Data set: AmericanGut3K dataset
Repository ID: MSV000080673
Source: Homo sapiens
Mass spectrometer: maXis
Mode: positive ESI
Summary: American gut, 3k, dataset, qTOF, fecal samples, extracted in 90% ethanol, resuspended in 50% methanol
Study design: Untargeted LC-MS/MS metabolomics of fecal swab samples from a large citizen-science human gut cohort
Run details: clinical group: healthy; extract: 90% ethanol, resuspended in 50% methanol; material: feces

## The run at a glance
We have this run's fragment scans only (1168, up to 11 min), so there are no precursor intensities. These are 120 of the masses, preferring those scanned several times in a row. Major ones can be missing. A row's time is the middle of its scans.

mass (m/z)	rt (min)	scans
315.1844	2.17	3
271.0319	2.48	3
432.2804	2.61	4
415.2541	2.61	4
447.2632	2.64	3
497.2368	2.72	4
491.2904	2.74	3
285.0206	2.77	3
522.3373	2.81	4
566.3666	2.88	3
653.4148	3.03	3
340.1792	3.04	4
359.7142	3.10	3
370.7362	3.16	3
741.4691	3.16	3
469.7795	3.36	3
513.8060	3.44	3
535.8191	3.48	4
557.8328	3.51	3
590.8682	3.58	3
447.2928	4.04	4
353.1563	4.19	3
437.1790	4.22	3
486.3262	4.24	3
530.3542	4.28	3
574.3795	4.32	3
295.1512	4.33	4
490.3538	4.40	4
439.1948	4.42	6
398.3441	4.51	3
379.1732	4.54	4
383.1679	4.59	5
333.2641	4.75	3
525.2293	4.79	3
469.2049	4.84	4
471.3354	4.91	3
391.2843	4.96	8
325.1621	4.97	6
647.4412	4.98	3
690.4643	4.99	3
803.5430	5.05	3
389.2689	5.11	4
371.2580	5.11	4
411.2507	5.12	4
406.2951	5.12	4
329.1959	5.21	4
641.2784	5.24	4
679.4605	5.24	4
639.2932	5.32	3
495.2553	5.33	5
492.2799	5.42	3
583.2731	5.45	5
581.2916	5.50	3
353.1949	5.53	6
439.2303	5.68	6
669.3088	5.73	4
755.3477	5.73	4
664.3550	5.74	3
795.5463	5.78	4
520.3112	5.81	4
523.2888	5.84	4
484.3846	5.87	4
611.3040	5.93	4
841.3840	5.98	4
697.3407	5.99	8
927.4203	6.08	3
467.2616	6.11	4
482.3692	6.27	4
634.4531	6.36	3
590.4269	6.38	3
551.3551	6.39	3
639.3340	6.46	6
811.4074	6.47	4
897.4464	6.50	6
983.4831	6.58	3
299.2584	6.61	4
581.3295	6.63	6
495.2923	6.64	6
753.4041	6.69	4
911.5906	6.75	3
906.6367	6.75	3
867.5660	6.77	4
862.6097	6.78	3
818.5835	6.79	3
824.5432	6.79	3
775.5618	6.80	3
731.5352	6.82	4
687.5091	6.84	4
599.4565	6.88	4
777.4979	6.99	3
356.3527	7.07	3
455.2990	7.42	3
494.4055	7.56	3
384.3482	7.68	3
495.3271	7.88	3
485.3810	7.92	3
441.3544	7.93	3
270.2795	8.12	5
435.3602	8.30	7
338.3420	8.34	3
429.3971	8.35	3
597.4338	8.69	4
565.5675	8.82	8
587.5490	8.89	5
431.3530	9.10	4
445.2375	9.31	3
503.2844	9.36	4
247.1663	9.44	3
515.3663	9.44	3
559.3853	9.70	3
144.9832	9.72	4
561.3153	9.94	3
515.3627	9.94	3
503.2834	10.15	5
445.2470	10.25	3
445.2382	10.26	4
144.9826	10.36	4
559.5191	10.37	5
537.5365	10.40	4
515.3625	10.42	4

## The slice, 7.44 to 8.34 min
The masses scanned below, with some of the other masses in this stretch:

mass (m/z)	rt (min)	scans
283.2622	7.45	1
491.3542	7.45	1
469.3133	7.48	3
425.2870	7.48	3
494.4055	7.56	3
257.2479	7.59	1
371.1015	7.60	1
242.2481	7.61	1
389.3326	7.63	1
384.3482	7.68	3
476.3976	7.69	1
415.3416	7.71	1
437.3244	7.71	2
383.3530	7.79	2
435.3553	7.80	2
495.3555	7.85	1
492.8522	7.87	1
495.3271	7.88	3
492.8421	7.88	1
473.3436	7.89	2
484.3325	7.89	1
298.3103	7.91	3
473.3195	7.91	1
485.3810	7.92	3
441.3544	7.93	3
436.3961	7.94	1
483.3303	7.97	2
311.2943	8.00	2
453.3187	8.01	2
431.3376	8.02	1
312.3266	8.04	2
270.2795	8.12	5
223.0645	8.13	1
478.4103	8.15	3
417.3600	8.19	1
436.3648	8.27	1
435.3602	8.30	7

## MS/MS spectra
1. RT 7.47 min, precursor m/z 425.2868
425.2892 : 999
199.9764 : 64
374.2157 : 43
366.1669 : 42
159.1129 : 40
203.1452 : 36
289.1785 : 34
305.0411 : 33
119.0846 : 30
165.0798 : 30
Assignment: Tentative composition C22H42NaO6+. This scan alone may not settle the call.

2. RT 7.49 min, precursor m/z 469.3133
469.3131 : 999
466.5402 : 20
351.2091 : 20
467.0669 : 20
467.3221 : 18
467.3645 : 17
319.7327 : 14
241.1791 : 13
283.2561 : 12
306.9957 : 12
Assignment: Tentative composition C26H45O7+. This scan alone may not settle the call.

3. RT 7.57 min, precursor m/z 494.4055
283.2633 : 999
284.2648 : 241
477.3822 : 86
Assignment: Composition C26H56NO7+; not identified further. Much of the strong signal is not assigned to this ion.

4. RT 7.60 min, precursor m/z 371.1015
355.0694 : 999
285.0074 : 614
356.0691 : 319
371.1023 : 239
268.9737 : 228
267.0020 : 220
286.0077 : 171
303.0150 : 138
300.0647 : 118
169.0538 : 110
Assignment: Reads as siloxane background ion. (p = 0.95)

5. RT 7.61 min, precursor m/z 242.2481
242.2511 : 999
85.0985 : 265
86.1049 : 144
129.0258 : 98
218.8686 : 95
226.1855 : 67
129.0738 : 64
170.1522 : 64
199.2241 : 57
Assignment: Composition C15H32NO+; not identified further. This scan alone may not settle the call.

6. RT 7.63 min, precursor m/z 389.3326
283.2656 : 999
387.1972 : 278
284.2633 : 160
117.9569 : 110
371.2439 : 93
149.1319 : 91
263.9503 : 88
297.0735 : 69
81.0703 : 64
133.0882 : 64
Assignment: Small ions: 149.1319 C11H17+, 81.0703 C6H9+. Formula: undetermined. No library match.

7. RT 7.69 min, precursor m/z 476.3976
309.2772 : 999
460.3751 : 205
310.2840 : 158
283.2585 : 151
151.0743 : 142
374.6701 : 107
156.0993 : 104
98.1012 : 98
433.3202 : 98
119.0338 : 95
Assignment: Tentative composition C26H54NO6+. This scan alone may not settle the call. Much of the strong signal is not assigned to this ion.

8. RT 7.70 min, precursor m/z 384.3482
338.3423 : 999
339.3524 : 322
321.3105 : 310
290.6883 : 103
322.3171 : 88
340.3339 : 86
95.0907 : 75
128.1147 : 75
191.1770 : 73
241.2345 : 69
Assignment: Ion C23H46NO3+, likely [M+H]+ of C23H45NO3; structure open. (p = 0.81).
Ranked candidates for C23H45NO3 [M+H]+:
  5-(octadecylamino)-5-oxopentanoic acid, CCCCCCCCCCCCCCCCCCNC(=O)CCCC(=O)O 0.18
  other 0.82
Assigned peaks:
  338.3423 C22H44NO+ (loss of CH2O2)

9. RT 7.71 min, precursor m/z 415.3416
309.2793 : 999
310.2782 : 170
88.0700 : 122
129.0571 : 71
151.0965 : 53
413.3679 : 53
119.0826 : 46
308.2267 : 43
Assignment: Tentatively 2-[2-(2-hydroxyethoxy)ethoxy]ethyl (Z)-octadec-9-enoate, CCCCCCCCC=CCCCCCCCC(=O)OCCOCCOCCO or a related isomer (C24H46O5, [M+H]+). This scan alone may not settle the call. (p = 0.55).
Assigned peaks:
  151.0965 C6H15O4+
  309.2793 C20H37O2+

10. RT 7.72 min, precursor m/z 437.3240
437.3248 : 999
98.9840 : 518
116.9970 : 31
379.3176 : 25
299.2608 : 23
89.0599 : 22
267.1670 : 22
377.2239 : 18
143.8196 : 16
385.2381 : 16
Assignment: Appears at about the same time as scan 9, and together they fit one molecule, C24H46O5, as [M+H]+ there and [M+Na]+ here. That would make the ion C24H46NaO5+.

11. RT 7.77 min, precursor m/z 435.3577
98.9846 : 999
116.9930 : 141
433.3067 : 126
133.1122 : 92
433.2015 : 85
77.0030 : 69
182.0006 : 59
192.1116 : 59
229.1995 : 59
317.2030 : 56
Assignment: Tentatively Tris(2-ethylhexyl)phosphate, CCCCC(CC)COP(=O)(OCC(CC)CCCC)OCC(CC)CCCC or a related isomer (C24H51O4P, [M+H]+). (p = 0.60).
Ranked candidates for C24H51O4P [M+H]+:
  Tris(2-ethylhexyl)phosphate, CCCCC(CC)COP(=O)(OCC(CC)CCCC)OCC(CC)CCCC 0.39
  other 0.61
Assigned peaks:
  98.9846 H4O4P+

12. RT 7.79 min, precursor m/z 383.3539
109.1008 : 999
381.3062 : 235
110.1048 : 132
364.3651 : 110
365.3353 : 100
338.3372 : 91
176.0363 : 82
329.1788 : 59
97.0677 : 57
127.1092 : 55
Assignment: Composition C24H47O3+; not identified further. This scan alone may not settle the call. (p = 0.96).
Assigned peaks:
  109.1008 C8H13+

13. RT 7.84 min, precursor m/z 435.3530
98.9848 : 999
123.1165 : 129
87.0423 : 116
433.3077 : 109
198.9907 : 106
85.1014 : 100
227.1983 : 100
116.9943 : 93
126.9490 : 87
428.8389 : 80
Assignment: Tentative composition C24H48N2NaO3+. This scan alone may not settle the call. (p = 0.62).
Ranked candidates for C24H48N2O3 [M+Na]+:
  2-amino-6-(octadecanoylamino)hexanoic acid, CCCCCCCCCCCCCCCCCC(=O)NCCCCC(N)C(=O)O 0.30
  other 0.70
Assigned peaks:
  85.1014 C6H13+
  123.1165 C9H15+

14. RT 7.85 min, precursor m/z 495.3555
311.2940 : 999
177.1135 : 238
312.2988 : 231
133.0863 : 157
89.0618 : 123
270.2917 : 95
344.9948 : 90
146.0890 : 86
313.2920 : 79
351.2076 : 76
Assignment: Tentative composition C24H52N2O6P+. (p = 0.59).
Assigned peaks:
  311.2940 C20H39O2+

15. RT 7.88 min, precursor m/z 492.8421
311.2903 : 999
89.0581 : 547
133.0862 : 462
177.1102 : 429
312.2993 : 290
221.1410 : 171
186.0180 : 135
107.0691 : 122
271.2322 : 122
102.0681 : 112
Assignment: Small ions: 133.0862 C6H13O3+, 107.0691 C4H11O3+. Formula: undetermined. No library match.

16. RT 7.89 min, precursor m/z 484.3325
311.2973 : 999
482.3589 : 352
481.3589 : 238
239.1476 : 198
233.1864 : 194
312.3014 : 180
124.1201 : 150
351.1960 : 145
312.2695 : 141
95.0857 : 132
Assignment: Small ions: 95.0857 C7H11+. Formula: undetermined. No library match.

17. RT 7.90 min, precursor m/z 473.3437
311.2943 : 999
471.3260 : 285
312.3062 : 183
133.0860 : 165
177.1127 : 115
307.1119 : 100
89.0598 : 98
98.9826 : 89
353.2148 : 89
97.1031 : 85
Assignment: Tentative composition C26H49O7+. This scan alone may not settle the call. (p = 0.78).
Assigned peaks:
  311.2943 C20H39O2+

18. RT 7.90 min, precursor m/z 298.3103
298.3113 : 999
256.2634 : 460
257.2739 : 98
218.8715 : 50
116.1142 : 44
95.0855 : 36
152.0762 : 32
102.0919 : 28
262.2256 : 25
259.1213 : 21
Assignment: Ion C19H40NO+, likely [M+H]+ of C19H39NO; structure open. (p = 0.77).
Ranked candidates for C19H39NO [M+H]+:
  Palmitoylisopropylamide, CCCCCCCCCCCCCCCC(=O)NC(C)C 0.20
  Hexadecanoic acid propylamide, CCCCCCCCCCCCCCCC(=O)NCCC 0.07
  2-heptyl-N-propan-2-ylnonanamide, CCCCCCCC(CCCCCCC)C(=O)NC(C)C 0.03
  other 0.70
Assigned peaks:
  95.0855 C7H11+
  102.0919 C5H12NO+
  256.2634 C16H34NO+ (loss of C3H6)
  298.3113 C19H40NO+ precursor

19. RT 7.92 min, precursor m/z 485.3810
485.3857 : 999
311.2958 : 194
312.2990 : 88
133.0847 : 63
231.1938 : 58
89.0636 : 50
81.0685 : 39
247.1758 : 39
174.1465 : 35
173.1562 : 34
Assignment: Tentative composition C28H53O6+. This scan alone may not settle the call.

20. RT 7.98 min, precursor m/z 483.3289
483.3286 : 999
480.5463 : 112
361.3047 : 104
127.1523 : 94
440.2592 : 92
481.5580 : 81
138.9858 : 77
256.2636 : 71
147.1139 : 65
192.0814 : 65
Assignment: Tentative composition C25H48NaO7+. This ion alone may not settle the call.

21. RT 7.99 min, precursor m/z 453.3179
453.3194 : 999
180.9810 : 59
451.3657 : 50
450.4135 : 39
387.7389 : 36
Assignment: Tentative composition C26H45O6+. This scan alone may not settle the call.

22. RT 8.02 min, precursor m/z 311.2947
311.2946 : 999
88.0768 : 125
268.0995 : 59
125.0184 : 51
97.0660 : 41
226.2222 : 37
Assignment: Tentative composition C20H39O2+.

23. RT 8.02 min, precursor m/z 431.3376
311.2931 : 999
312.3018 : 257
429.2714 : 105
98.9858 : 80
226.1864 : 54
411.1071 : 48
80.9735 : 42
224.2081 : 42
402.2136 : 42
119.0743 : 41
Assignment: Ion C24H47O6+, likely [M+H]+ of C24H46O6; structure open. (p = 0.80).
Ranked candidates for C24H46O6 [M+H]+:
  2-[2-(2-octadecanoyloxyethoxy)ethoxy]acetic acid, CCCCCCCCCCCCCCCCCC(=O)OCCOCCOCC(=O)O 0.48
  Sorbitan stearate, CCCCCCCCCCCCCCCCCC(=O)OCC(O)C1OCC(O)C1O 0.05
  other 0.47
Assigned peaks:
  311.2931 C20H39O2+

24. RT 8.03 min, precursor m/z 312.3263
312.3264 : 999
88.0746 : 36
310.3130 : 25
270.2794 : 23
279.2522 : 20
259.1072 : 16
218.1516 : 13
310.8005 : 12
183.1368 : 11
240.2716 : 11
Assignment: Tentative composition C20H42NO+.

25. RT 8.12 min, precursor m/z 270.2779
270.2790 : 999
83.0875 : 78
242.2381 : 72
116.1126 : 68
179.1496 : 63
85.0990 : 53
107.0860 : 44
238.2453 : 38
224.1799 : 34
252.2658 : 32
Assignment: Composition C17H36NO+; not identified further. This scan alone may not settle the call.

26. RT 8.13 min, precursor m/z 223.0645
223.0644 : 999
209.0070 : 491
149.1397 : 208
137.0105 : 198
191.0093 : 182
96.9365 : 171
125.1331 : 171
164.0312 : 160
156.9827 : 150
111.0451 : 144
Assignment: Tentative composition C9H19S3+. This scan alone may not settle the call. Much of the strong signal is not assigned to this ion.

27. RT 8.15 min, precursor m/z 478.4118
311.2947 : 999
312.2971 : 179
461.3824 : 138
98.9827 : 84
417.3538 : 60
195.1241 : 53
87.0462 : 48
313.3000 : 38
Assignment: Composition C26H56NO6+; not identified further. Much of the strong signal is not assigned to this ion.

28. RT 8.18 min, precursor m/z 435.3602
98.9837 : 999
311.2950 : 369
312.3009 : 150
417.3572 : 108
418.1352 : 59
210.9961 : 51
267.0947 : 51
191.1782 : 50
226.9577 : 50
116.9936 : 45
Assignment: Tentatively didodecyl hydrogen phosphate, CCCCCCCCCCCCOP(=O)(O)OCCCCCCCCCCCC or a related isomer (C24H51O4P, [M+H]+). (p = 0.62). Class: Organic phosphoric acids and derivatives.
Assigned peaks:
  98.9837 H4O4P+
  191.1782 C14H23+

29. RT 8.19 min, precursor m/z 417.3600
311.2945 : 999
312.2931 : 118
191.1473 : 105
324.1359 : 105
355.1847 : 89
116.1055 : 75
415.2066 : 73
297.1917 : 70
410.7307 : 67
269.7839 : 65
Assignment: Tentative composition C24H49O5+. This scan alone may not settle the call. (p = 0.51).
Ranked candidates for C24H48O5 [M+H]+:
  2-[2-(2-hydroxyethoxy)ethoxy]ethyl octadecanoate, CCCCCCCCCCCCCCCCCC(=O)OCCOCCOCCO 0.19
  2-[2-(2-hydroxyethoxy)ethoxy]ethyl 16-methylheptadecanoate, CC(C)CCCCCCCCCCCCCCC(=O)OCCOCCOCCO 0.11
  other 0.70
Assigned peaks:
  311.2945 C20H39O2+

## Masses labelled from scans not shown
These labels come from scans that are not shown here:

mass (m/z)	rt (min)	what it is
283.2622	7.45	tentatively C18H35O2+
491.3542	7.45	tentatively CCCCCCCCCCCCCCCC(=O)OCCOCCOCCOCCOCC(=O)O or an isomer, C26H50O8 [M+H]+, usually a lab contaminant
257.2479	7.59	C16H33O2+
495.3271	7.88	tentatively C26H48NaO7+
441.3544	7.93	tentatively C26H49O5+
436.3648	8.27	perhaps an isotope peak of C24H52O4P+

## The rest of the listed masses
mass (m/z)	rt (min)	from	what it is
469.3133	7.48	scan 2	tentatively C26H45O7+
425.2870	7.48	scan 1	tentatively C22H42NaO6+
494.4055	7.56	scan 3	probably C26H56NO7+ (the spectrum may be mixed)
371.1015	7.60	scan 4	probably a siloxane background ion
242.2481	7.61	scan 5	probably C15H32NO+
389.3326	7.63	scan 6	not assigned
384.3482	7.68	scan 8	probably C23H45NO3 [M+H]+
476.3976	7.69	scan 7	tentatively C26H54NO6+ (the spectrum may be mixed)
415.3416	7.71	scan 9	tentatively 2-[2-(2-hydroxyethoxy)ethoxy]ethyl (Z)-octadec-9-enoate or an isomer, C24H46O5 [M+H]+, usually a lab contaminant
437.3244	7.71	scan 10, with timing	probably [M+Na]+ of the molecule that gives 415.3416 (C24H46O5), usually a lab contaminant
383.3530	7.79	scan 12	probably C24H47O3+
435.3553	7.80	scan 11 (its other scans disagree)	tentatively Tris(2-ethylhexyl)phosphate or an isomer, C24H51O4P [M+H]+, usually a lab contaminant
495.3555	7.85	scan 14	tentatively C24H52N2O6P+
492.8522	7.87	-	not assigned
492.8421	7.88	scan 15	not assigned
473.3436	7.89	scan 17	tentatively C26H49O7+
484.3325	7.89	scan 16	not assigned
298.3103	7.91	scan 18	probably C19H39NO [M+H]+
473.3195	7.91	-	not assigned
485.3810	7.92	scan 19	tentatively C28H53O6+
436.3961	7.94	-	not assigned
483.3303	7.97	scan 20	tentatively C25H48NaO7+
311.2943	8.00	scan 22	tentatively C20H39O2+
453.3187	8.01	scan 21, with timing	tentatively C26H45O6+, though it may just be [M+Na]+ of the molecule that gives 431.3376 (C24H46O6)
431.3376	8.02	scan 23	probably C24H46O6 [M+H]+
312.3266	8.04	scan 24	tentatively C20H42NO+
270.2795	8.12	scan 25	probably C17H36NO+
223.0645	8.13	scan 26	tentatively C9H19S3+ (the spectrum may be mixed)
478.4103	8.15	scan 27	probably C26H56NO6+ (the spectrum may be mixed)
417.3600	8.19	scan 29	tentatively C24H49O5+
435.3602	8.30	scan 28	tentatively didodecyl hydrogen phosphate or an isomer, C24H51O4P [M+H]+, usually a lab contaminant

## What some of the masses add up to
- At 7.71 min, 2 masses probably come from one molecule, tentatively 2-[2-(2-hydroxyethoxy)ethoxy]ethyl (Z)-octadec-9-enoate or an isomer (C24H46O5), usually a lab contaminant: 415.3416 [M+H]+ and 437.3244 [M+Na]+.